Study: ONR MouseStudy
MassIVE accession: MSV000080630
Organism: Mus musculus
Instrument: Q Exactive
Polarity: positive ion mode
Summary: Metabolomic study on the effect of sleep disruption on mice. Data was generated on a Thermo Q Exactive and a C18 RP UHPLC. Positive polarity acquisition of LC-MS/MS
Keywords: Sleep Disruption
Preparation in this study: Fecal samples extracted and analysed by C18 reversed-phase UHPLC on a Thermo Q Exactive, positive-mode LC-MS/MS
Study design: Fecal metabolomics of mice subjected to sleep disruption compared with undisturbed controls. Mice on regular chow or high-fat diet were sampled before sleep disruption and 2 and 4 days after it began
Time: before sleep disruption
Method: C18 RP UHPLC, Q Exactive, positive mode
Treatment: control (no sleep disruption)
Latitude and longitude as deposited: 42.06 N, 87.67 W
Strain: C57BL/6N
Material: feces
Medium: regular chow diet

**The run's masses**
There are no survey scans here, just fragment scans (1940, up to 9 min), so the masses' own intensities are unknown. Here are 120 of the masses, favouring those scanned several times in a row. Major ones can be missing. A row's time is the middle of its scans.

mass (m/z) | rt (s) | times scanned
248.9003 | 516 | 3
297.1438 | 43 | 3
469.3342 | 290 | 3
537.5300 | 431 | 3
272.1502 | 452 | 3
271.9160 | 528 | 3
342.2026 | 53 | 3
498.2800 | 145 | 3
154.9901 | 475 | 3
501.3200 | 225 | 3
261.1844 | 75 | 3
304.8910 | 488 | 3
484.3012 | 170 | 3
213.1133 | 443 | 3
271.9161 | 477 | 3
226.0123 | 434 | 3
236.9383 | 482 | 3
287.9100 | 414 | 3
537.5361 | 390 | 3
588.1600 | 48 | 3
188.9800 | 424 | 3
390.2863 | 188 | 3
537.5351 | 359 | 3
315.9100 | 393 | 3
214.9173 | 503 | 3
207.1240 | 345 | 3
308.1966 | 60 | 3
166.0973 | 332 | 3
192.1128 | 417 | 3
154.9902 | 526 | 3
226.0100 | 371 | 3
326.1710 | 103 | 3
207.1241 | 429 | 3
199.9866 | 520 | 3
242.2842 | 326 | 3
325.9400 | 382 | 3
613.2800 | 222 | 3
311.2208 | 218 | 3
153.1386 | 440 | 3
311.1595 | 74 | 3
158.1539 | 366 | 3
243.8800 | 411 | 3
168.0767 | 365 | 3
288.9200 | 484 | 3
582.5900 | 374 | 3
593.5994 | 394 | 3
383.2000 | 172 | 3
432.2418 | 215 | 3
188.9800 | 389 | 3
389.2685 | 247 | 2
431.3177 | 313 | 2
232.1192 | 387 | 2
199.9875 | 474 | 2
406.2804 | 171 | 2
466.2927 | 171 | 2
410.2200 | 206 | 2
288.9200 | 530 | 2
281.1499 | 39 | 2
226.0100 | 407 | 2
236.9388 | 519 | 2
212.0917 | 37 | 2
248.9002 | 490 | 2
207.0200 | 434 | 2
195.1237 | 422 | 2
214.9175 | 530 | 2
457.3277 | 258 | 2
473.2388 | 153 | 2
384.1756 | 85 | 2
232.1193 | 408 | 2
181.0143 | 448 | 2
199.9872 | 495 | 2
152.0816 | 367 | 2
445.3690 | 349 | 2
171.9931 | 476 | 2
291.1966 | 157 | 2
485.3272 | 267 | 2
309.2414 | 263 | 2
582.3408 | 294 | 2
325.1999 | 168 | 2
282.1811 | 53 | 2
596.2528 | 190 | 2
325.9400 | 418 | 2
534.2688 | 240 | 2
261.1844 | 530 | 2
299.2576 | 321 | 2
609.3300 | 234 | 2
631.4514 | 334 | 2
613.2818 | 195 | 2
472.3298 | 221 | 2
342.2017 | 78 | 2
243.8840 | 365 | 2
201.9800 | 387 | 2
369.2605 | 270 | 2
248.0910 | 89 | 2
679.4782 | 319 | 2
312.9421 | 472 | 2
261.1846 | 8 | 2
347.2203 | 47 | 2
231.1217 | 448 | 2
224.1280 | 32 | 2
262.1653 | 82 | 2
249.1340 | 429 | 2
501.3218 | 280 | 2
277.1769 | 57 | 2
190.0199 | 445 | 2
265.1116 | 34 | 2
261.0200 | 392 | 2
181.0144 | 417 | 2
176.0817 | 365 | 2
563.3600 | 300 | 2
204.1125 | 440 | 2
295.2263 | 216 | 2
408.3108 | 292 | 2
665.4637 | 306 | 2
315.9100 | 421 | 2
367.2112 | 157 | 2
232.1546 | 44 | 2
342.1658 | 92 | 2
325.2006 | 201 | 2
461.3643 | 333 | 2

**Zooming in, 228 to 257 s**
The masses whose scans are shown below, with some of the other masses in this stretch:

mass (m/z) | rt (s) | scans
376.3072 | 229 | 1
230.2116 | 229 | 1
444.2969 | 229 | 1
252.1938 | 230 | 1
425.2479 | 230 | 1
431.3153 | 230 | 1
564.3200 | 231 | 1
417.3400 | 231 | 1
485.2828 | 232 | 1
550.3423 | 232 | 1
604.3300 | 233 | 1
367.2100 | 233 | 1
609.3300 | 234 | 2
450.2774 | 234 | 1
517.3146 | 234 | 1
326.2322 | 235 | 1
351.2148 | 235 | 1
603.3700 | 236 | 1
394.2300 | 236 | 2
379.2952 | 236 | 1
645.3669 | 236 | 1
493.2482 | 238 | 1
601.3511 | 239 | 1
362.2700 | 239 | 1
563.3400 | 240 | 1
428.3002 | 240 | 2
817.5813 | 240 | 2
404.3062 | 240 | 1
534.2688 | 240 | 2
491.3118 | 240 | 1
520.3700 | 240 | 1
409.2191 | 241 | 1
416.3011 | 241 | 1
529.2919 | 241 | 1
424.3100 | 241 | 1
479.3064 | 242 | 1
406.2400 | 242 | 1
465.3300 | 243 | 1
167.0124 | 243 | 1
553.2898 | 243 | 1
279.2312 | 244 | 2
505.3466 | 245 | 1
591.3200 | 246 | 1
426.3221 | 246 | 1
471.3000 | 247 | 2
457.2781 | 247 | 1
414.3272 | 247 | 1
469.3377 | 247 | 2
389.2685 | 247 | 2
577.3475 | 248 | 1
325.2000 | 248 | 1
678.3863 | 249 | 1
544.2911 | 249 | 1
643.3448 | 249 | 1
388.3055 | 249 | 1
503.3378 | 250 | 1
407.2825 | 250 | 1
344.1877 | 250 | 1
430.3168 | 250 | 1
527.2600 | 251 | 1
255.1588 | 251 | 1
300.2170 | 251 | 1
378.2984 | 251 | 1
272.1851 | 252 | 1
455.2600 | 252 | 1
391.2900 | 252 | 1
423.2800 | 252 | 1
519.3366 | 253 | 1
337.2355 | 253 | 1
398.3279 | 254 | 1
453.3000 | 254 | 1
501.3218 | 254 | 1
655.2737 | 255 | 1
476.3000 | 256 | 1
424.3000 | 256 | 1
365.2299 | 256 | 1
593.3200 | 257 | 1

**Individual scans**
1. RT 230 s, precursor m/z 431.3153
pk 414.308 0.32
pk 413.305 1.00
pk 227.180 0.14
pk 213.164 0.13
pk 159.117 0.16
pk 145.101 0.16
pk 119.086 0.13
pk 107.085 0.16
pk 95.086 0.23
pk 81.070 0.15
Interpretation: [M+H-2H2O]+ of C27H46O6: CC(CCCC(CO)C(=O)O)C1CCC2C3C(O)CC4CC(O)CCC4(C)C3CC(O)C12C, or an isomer much like it. Likely class: Steroids and steroid derivatives.
Chance of each structure for C27H46O6 [M+H-2H2O]+: CC(CCCC(CO)C(=O)O)C1CCC2C3C(O)CC4CC(O)CCC4(C)C3CC(O)C12C, p=32% | CC(CCC(O)C(C)C(=O)O)C1CCC2C3C(O)CC4CC(O)CCC4(C)C3CC(O)C12C, p=7% | CC(CC(O)CC(C)C1CCC2C3C(O)CC4CC(O)CCC4(C)C3CC(O)C12C)C(=O)O, p=4% | something else, p=57%
Peaks: 81.070 = C6H9+ | 95.086 = C7H11+ | 107.085 = C8H11+ | 119.086 = C9H11+ | 145.101 = C11H13+ | 159.117 = C12H15+ | 213.164 = C16H21+ | 227.180 = C17H23+ | 413.305 = C27H41O3+ loss of H2O

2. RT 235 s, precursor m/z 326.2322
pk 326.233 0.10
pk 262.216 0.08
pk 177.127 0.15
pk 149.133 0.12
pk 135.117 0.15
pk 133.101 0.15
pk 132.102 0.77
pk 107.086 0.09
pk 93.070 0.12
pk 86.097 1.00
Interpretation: C18H32NO4+; most likely C18H31NO4 as [M+H]+. No structure assigned. Likely class: Carboxylic acids and derivatives.
Chance of each structure for C18H31NO4 [M+H]+: N-<9,10-dihydrojasmonoyl>-(S)-isoleucine, CCCCCC1C(=O)CCC1CC(=O)NC(C(=O)O)C(C)CC, p=21% | something else, p=79%
Peaks: 86.097 = C5H12N+ | 93.070 = C7H9+ | 107.086 = C8H11+ | 132.102 = C6H14NO2+ loss of C12H18O2 | 135.117 = C10H15+ loss of C8H17NO4 | 149.133 = C11H17+ loss of C7H15NO4 | 177.127 = C12H17O+ loss of C6H15NO3 | 262.216 = C17H28NO+ loss of CH2O2 + H2O | 326.233 = C18H32NO4+ (precursor)

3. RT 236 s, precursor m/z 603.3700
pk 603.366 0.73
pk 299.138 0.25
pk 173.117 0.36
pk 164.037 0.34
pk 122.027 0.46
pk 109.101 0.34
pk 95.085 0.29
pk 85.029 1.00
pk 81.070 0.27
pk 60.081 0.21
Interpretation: Small ions: 109.101 C8H13+, 95.085 C7H11+, 85.029 C4H5O2+, 81.070 C6H9+, 60.081 C3H10N+. Possible markers: 85.029 (the acylcarnitine marker). No confident formula. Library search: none.

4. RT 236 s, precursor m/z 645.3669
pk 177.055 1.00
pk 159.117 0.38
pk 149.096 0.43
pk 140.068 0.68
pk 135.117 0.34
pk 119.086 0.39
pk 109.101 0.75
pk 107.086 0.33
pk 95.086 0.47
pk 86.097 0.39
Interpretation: Small ions: 159.117 C12H15+, 135.117 C10H15+, 119.086 C9H11+, 109.101 C8H13+, 107.086 C8H11+, 95.086 C7H11+, 86.097 C5H12N+. Possible markers: 86.097 (leucine or isoleucine immonium). No confident formula. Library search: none.

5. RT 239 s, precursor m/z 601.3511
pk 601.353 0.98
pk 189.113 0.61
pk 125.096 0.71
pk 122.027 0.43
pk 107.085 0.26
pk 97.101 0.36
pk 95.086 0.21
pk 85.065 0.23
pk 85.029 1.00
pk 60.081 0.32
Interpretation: Small ions: 107.085 C8H11+, 97.101 C7H13+, 95.086 C7H11+, 85.029 C4H5O2+, 60.081 C3H10N+. Possible markers: 85.029 (the acylcarnitine marker). No confident formula. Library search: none.

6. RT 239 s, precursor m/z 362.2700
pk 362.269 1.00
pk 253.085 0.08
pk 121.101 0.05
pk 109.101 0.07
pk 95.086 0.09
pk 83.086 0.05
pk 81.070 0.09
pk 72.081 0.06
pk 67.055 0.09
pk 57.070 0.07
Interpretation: Ion formula probably C22H36NO3+.
Peaks: 57.070 = C4H9+ | 67.055 = C5H7+ | 72.081 = C4H10N+ | 81.070 = C6H9+ | 83.086 = C6H11+ | 95.086 = C7H11+ | 109.101 = C8H13+ | 362.269 = C22H36NO3+ (precursor)

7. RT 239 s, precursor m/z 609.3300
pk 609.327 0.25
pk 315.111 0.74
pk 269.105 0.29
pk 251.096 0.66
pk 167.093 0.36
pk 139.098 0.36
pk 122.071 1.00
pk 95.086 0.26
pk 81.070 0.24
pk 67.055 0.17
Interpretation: Ion formula probably C33H45N4O7+. This scan alone may not settle the call.
Peaks: 67.055 = C5H7+ | 81.070 = C6H9+ | 95.086 = C7H11+ | 122.071 = C6H8N3+ | 139.098 = C6H11N4+ | 167.093 = C7H11N4O+ | 251.096 = C16H13NO2+• | 609.327 = C33H45N4O7+ (precursor)

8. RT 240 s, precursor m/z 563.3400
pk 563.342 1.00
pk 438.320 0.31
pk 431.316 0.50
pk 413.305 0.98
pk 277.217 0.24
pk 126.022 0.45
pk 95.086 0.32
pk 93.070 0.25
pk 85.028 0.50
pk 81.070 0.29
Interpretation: Small ions: 95.086 C7H11+, 93.070 C7H9+, 85.028 C4H5O2+, 81.070 C6H9+. No confident formula. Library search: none.

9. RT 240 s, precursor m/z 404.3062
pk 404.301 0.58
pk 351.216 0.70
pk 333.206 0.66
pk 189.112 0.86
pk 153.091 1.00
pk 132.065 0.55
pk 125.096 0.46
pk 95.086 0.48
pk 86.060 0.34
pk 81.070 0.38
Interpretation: Small ions: 132.065 C5H10NO3+, 95.086 C7H11+, 86.060 C4H8NO+, 81.070 C6H9+. No confident formula. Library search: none.

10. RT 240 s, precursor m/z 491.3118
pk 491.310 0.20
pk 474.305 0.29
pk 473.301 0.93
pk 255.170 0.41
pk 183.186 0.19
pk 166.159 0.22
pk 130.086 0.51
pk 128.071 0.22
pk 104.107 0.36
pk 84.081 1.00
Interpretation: Ion formula probably C27H43N2O6+.
Peaks: 84.081 = C5H10N+ | 104.107 = C5H14NO+ | 128.071 = C6H10NO2+ | 130.086 = C6H12NO2+ | 166.159 = C11H20N+ | 183.186 = C11H23N2+ | 255.170 = C13H23N2O3+ | 473.301 = C27H41N2O5+ loss of H2O | 491.310 = C27H43N2O6+ (precursor)

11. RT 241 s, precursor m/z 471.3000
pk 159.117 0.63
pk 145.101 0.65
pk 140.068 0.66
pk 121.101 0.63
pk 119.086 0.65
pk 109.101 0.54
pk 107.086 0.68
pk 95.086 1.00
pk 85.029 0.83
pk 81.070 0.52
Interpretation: Small ions: 159.117 C12H15+, 145.101 C11H13+, 119.086 C9H11+, 109.101 C8H13+, 107.086 C8H11+, 95.086 C7H11+, 85.029 C4H5O2+, 81.070 C6H9+. Ranked ion formulas (unconfirmed): C31H39N2O2+ 0.16. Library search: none.

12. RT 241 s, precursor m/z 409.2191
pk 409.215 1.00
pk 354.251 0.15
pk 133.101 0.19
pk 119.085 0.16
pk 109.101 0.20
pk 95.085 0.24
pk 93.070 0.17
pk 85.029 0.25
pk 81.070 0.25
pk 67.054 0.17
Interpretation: Small ions: 119.085 C9H11+, 109.101 C8H13+, 95.085 C7H11+, 93.070 C7H9+, 85.029 C4H5O2+, 81.070 C6H9+, 67.054 C5H7+. No confident formula. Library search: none.

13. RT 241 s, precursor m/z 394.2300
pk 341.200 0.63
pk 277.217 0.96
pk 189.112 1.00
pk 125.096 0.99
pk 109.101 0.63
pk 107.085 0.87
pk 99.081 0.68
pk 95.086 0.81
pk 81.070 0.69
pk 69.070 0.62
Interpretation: Small ions: 109.101 C8H13+, 107.085 C8H11+, 95.086 C7H11+, 81.070 C6H9+, 69.070 C5H9+. No confident formula. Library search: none.

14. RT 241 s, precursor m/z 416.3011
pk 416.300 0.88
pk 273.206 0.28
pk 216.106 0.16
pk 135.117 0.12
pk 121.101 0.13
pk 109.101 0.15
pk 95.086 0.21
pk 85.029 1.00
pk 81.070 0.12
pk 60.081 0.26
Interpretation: acylcarnitine; CAR 15:1;O2; C22H41NO6; [M+H]+. Only the carbons, unsaturation and extra oxygens of the chain are known.
Peaks: 60.081 = C3H10N+ | 81.070 = C6H9+ | 85.029 = C4H5O2+ | 95.086 = C7H11+ | 109.101 = C8H13+ | 135.117 = C10H15+ | 273.206 = C15H29O4+ loss of C7H13NO2 | 416.300 = C22H42NO6+ (precursor)

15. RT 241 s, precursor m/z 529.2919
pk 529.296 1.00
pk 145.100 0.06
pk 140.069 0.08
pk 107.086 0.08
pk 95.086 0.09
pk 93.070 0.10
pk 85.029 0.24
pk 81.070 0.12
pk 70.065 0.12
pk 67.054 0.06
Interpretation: Small ions: 107.086 C8H11+, 95.086 C7H11+, 93.070 C7H9+, 85.029 C4H5O2+, 81.070 C6H9+, 70.065 C4H8N+, 67.054 C5H7+. Possible markers: 70.065 (proline immonium). No confident formula. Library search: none.

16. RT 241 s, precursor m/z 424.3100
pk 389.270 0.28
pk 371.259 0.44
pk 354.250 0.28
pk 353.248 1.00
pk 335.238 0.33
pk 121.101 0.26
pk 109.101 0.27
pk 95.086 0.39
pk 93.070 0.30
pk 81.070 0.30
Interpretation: Small ions: 109.101 C8H13+, 95.086 C7H11+, 93.070 C7H9+, 81.070 C6H9+. No confident formula. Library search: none.

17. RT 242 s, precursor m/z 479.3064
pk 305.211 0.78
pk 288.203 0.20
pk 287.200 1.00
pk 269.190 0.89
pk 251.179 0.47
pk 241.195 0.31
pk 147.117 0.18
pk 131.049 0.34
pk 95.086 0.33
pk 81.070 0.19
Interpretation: Small ions: 147.117 C11H15+, 95.086 C7H11+, 81.070 C6H9+. No confident formula. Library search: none.

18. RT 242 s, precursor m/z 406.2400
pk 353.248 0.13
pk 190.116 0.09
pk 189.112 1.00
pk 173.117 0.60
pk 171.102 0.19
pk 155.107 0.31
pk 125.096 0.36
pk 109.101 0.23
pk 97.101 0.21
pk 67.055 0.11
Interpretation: Small ions: 109.101 C8H13+, 97.101 C7H13+, 67.055 C5H7+. No confident formula. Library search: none.

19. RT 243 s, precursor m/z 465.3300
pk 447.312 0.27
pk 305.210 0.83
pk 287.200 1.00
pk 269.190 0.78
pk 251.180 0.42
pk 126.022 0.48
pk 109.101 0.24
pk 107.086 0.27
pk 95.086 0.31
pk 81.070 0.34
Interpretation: Small ions: 109.101 C8H13+, 107.086 C8H11+, 95.086 C7H11+, 81.070 C6H9+. No confident formula. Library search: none.

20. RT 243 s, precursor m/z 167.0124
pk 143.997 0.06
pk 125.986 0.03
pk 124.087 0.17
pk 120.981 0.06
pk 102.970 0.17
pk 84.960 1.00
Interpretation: Likely calcium adduct ion: CaC5H7N2O2+.

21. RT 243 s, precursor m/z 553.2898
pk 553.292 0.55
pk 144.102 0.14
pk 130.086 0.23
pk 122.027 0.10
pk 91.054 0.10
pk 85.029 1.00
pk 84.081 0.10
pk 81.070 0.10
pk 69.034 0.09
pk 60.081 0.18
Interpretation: Small ions: 91.054 C7H7+, 85.029 C4H5O2+, 84.081 C5H10N+, 81.070 C6H9+, 60.081 C3H10N+. Possible markers: 85.029 (the acylcarnitine marker). No confident formula. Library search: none.

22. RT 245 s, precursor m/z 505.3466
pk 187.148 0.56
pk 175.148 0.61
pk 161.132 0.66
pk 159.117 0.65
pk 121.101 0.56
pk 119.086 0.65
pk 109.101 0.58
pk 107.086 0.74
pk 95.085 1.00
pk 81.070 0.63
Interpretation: Ion formula probably C30H47O6+. The selected precursor is its M+2 isotope peak.

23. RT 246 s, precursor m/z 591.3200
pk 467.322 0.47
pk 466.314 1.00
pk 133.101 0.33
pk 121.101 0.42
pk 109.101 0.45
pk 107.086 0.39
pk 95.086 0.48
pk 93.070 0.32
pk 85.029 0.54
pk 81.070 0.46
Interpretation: Small ions: 109.101 C8H13+, 107.086 C8H11+, 95.086 C7H11+, 93.070 C7H9+, 85.029 C4H5O2+, 81.070 C6H9+. No confident formula. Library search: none.

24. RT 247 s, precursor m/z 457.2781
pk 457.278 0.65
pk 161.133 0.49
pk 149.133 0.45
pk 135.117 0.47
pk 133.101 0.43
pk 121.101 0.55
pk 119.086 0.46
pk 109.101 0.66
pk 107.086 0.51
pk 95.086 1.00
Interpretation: Small ions: 161.133 C12H17+, 149.133 C11H17+, 135.117 C10H15+, 119.086 C9H11+, 109.101 C8H13+, 107.086 C8H11+, 95.086 C7H11+. Ranked ion formulas (unconfirmed): C24H41O8+ 0.41. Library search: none.

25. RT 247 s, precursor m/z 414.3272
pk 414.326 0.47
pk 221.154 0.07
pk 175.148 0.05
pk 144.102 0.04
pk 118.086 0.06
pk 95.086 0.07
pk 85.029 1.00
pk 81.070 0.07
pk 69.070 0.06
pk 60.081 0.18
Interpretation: Small ions: 118.086 C5H12NO2+, 95.086 C7H11+, 85.029 C4H5O2+, 81.070 C6H9+, 69.070 C5H9+, 60.081 C3H10N+. Possible markers: 85.029 (the acylcarnitine marker). No confident formula. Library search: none.

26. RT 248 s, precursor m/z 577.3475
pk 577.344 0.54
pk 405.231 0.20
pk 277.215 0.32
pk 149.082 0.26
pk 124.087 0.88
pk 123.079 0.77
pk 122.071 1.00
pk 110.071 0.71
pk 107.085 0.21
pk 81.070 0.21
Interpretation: Small ions: 107.085 C8H11+, 81.070 C6H9+. No confident formula. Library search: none.

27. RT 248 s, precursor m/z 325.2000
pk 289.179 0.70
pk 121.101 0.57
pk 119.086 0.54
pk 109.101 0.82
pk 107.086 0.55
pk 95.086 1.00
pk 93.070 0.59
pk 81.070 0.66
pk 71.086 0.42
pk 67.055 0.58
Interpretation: Neutral losses: 2 H2O to 289.179. Small ions: 119.086 C9H11+, 109.101 C8H13+, 107.086 C8H11+, 95.086 C7H11+, 93.070 C7H9+, 81.070 C6H9+, 71.086 C5H11+, 67.055 C5H7+. No confident formula. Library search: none.

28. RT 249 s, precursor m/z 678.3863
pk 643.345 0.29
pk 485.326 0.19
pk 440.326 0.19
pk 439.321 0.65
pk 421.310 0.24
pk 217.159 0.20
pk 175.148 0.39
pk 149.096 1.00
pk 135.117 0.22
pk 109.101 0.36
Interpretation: C36H56NO11+; most likely C36H52O11 as [M+NH4]+. No structure assigned.
Peaks: 109.101 = C8H13+ | 135.117 = C10H15+ | 149.096 = C10H13O+ | 175.148 = C13H19+ | 217.159 = C15H21O+ | 421.310 = C29H41O2+ | 439.321 = C29H43O3+ | 485.326 = C30H45O5+ loss of C6H11NO6 | 643.345 = C36H51O10+ loss of H2O + NH3

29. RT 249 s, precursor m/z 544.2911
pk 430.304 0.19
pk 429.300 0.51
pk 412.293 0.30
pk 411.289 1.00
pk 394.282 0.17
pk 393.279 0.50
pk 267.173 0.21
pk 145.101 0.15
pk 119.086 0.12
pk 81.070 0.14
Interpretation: C27H46NO8S+; most likely C27H42O8S as [M+NH4]+. No structure assigned.

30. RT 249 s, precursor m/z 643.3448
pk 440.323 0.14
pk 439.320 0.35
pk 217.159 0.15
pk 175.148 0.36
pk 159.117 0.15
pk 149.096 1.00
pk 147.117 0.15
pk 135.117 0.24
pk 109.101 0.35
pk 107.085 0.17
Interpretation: Appears at about the same time as scan 28, and together they fit one molecule, C36H52O11, as [M+NH4]+ there and [M+H-H2O]+ here. From this scan alone: Small ions: 159.117 C12H15+, 147.117 C11H15+, 135.117 C10H15+, 109.101 C8H13+, 107.085 C8H11+. Ranked ion formulas (unconfirmed): C36H51O10+ 0.17; C29H56O13P+ 0.13. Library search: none. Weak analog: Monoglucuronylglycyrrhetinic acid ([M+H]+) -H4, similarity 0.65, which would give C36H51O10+.

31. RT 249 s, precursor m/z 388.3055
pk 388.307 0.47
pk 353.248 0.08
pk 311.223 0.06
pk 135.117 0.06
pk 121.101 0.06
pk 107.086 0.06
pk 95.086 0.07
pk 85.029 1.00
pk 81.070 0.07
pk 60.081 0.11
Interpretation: Fragments are those of a acylcarnitine. Mass fits CAR 14:0;O, C21H41NO5, as [M+H]+.
Peaks: 60.081 = C3H10N+ | 81.070 = C6H9+ | 85.029 = C4H5O2+ | 95.086 = C7H11+ | 107.086 = C8H11+ | 135.117 = C10H15+ | 311.223 = C18H31O4+ | 388.307 = C21H42NO5+ (precursor)

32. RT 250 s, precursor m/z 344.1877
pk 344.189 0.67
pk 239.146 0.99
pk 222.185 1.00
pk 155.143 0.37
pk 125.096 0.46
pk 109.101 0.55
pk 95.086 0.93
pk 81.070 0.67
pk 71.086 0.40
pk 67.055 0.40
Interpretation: The ion is C17H30NO4S+.
Peaks: 67.055 = C5H7+ | 71.086 = C5H11+ | 81.070 = C6H9+ | 95.086 = C7H11+ | 109.101 = C8H13+ | 125.096 = C8H13O+ | 155.143 = C10H19O+ loss of C7H11NO3S | 222.185 = C14H24NO+ loss of C3H6O3S | 239.146 = C14H23OS+ loss of C3H7NO3 | 344.189 = C17H30NO4S+ (precursor)

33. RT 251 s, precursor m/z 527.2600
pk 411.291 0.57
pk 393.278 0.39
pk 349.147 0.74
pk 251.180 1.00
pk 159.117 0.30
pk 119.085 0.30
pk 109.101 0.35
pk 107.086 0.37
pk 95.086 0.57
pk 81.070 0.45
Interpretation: Small ions: 159.117 C12H15+, 119.085 C9H11+, 109.101 C8H13+, 107.086 C8H11+, 95.086 C7H11+, 81.070 C6H9+. No confident formula. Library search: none.

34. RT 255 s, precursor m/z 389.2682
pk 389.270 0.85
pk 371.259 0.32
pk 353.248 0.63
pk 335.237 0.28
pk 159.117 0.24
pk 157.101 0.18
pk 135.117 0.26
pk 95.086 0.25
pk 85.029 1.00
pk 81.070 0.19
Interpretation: The ion is C24H37O4+. Likely class: Steroids and steroid derivatives.
Peaks: 81.070 = C6H9+ | 85.029 = C4H5O2+ | 95.086 = C7H11+ | 135.117 = C10H15+ | 157.101 = C12H13+ | 159.117 = C12H15+ | 335.237 = C24H31O+ loss of 3 H2O | 353.248 = C24H33O2+ loss of 2 H2O | 371.259 = C24H35O3+ loss of H2O | 389.270 = C24H37O4+ (precursor)

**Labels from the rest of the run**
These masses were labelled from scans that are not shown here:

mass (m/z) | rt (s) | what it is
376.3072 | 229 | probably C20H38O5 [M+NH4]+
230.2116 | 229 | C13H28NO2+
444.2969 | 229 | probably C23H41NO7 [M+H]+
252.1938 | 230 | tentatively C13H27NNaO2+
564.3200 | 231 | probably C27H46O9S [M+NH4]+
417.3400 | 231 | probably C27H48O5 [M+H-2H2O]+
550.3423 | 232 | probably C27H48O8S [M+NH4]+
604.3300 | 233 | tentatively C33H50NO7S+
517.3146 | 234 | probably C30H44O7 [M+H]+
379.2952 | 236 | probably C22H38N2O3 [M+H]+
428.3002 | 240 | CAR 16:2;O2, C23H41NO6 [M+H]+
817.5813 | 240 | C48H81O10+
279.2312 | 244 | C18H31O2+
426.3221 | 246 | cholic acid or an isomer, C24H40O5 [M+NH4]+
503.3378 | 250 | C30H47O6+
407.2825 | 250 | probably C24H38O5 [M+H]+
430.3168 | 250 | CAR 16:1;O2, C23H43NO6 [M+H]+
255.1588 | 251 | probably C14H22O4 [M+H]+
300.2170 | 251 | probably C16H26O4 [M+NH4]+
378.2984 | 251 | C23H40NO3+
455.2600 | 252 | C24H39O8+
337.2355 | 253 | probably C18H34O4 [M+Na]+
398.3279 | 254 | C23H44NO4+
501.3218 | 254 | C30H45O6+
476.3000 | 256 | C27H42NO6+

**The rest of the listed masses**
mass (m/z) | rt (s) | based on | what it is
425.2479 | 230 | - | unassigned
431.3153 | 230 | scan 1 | CC(CCCC(CO)C(=O)O)C1CCC2C3C(O)CC4CC(O)CCC4(C)C3CC(O)C12C or an isomer, C27H46O6 [M+H-2H2O]+
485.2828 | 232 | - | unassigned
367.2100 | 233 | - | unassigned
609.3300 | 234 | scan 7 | tentatively C33H45N4O7+
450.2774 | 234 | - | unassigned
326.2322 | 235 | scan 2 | probably C18H31NO4 [M+H]+
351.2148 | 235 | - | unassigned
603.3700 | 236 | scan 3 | unassigned
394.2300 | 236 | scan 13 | unassigned
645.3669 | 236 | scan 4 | unassigned
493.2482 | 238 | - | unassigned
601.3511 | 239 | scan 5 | unassigned
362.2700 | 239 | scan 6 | tentatively C22H36NO3+
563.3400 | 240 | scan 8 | unassigned
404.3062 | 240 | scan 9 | unassigned
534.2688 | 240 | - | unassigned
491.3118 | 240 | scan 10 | tentatively C27H43N2O6+
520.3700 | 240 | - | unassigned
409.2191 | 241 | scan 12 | unassigned
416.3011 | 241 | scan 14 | CAR 15:1;O2, C22H41NO6 [M+H]+
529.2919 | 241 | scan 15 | unassigned
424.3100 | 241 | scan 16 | unassigned
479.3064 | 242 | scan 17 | unassigned
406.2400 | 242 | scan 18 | unassigned
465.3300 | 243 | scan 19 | unassigned
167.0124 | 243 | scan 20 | probably a calcium adduct ion
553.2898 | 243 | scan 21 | unassigned
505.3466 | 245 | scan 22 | perhaps an isotope peak of C30H47O6+
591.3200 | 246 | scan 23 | unassigned
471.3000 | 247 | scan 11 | unassigned
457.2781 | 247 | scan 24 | unassigned
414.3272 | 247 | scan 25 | unassigned
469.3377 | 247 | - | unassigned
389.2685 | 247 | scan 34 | C24H37O4+
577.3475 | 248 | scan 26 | unassigned
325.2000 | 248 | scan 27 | unassigned
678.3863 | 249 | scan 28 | probably C36H52O11 [M+NH4]+
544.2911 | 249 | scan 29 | probably C27H42O8S [M+NH4]+
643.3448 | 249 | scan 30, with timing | probably [M+H-H2O]+ of the molecule that gives 678.3863 (C36H52O11)
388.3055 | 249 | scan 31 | CAR 14:0;O, C21H41NO5 [M+H]+
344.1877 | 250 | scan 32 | C17H30NO4S+
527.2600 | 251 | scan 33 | unassigned
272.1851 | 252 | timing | probably [M+NH4]+ of the molecule that gives 255.1588 (C14H22O4)
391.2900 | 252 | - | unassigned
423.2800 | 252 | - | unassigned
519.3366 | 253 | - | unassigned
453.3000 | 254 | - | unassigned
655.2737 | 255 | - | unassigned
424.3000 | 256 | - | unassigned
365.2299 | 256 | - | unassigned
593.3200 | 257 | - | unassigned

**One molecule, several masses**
- At 249 s, 2 masses probably come from one molecule, C36H52O11: 678.3863 [M+NH4]+ and 643.3448 [M+H-H2O]+.
- At 251 s, 2 masses probably come from one molecule, C14H22O4: 255.1588 [M+H]+ and 272.1851 [M+NH4]+.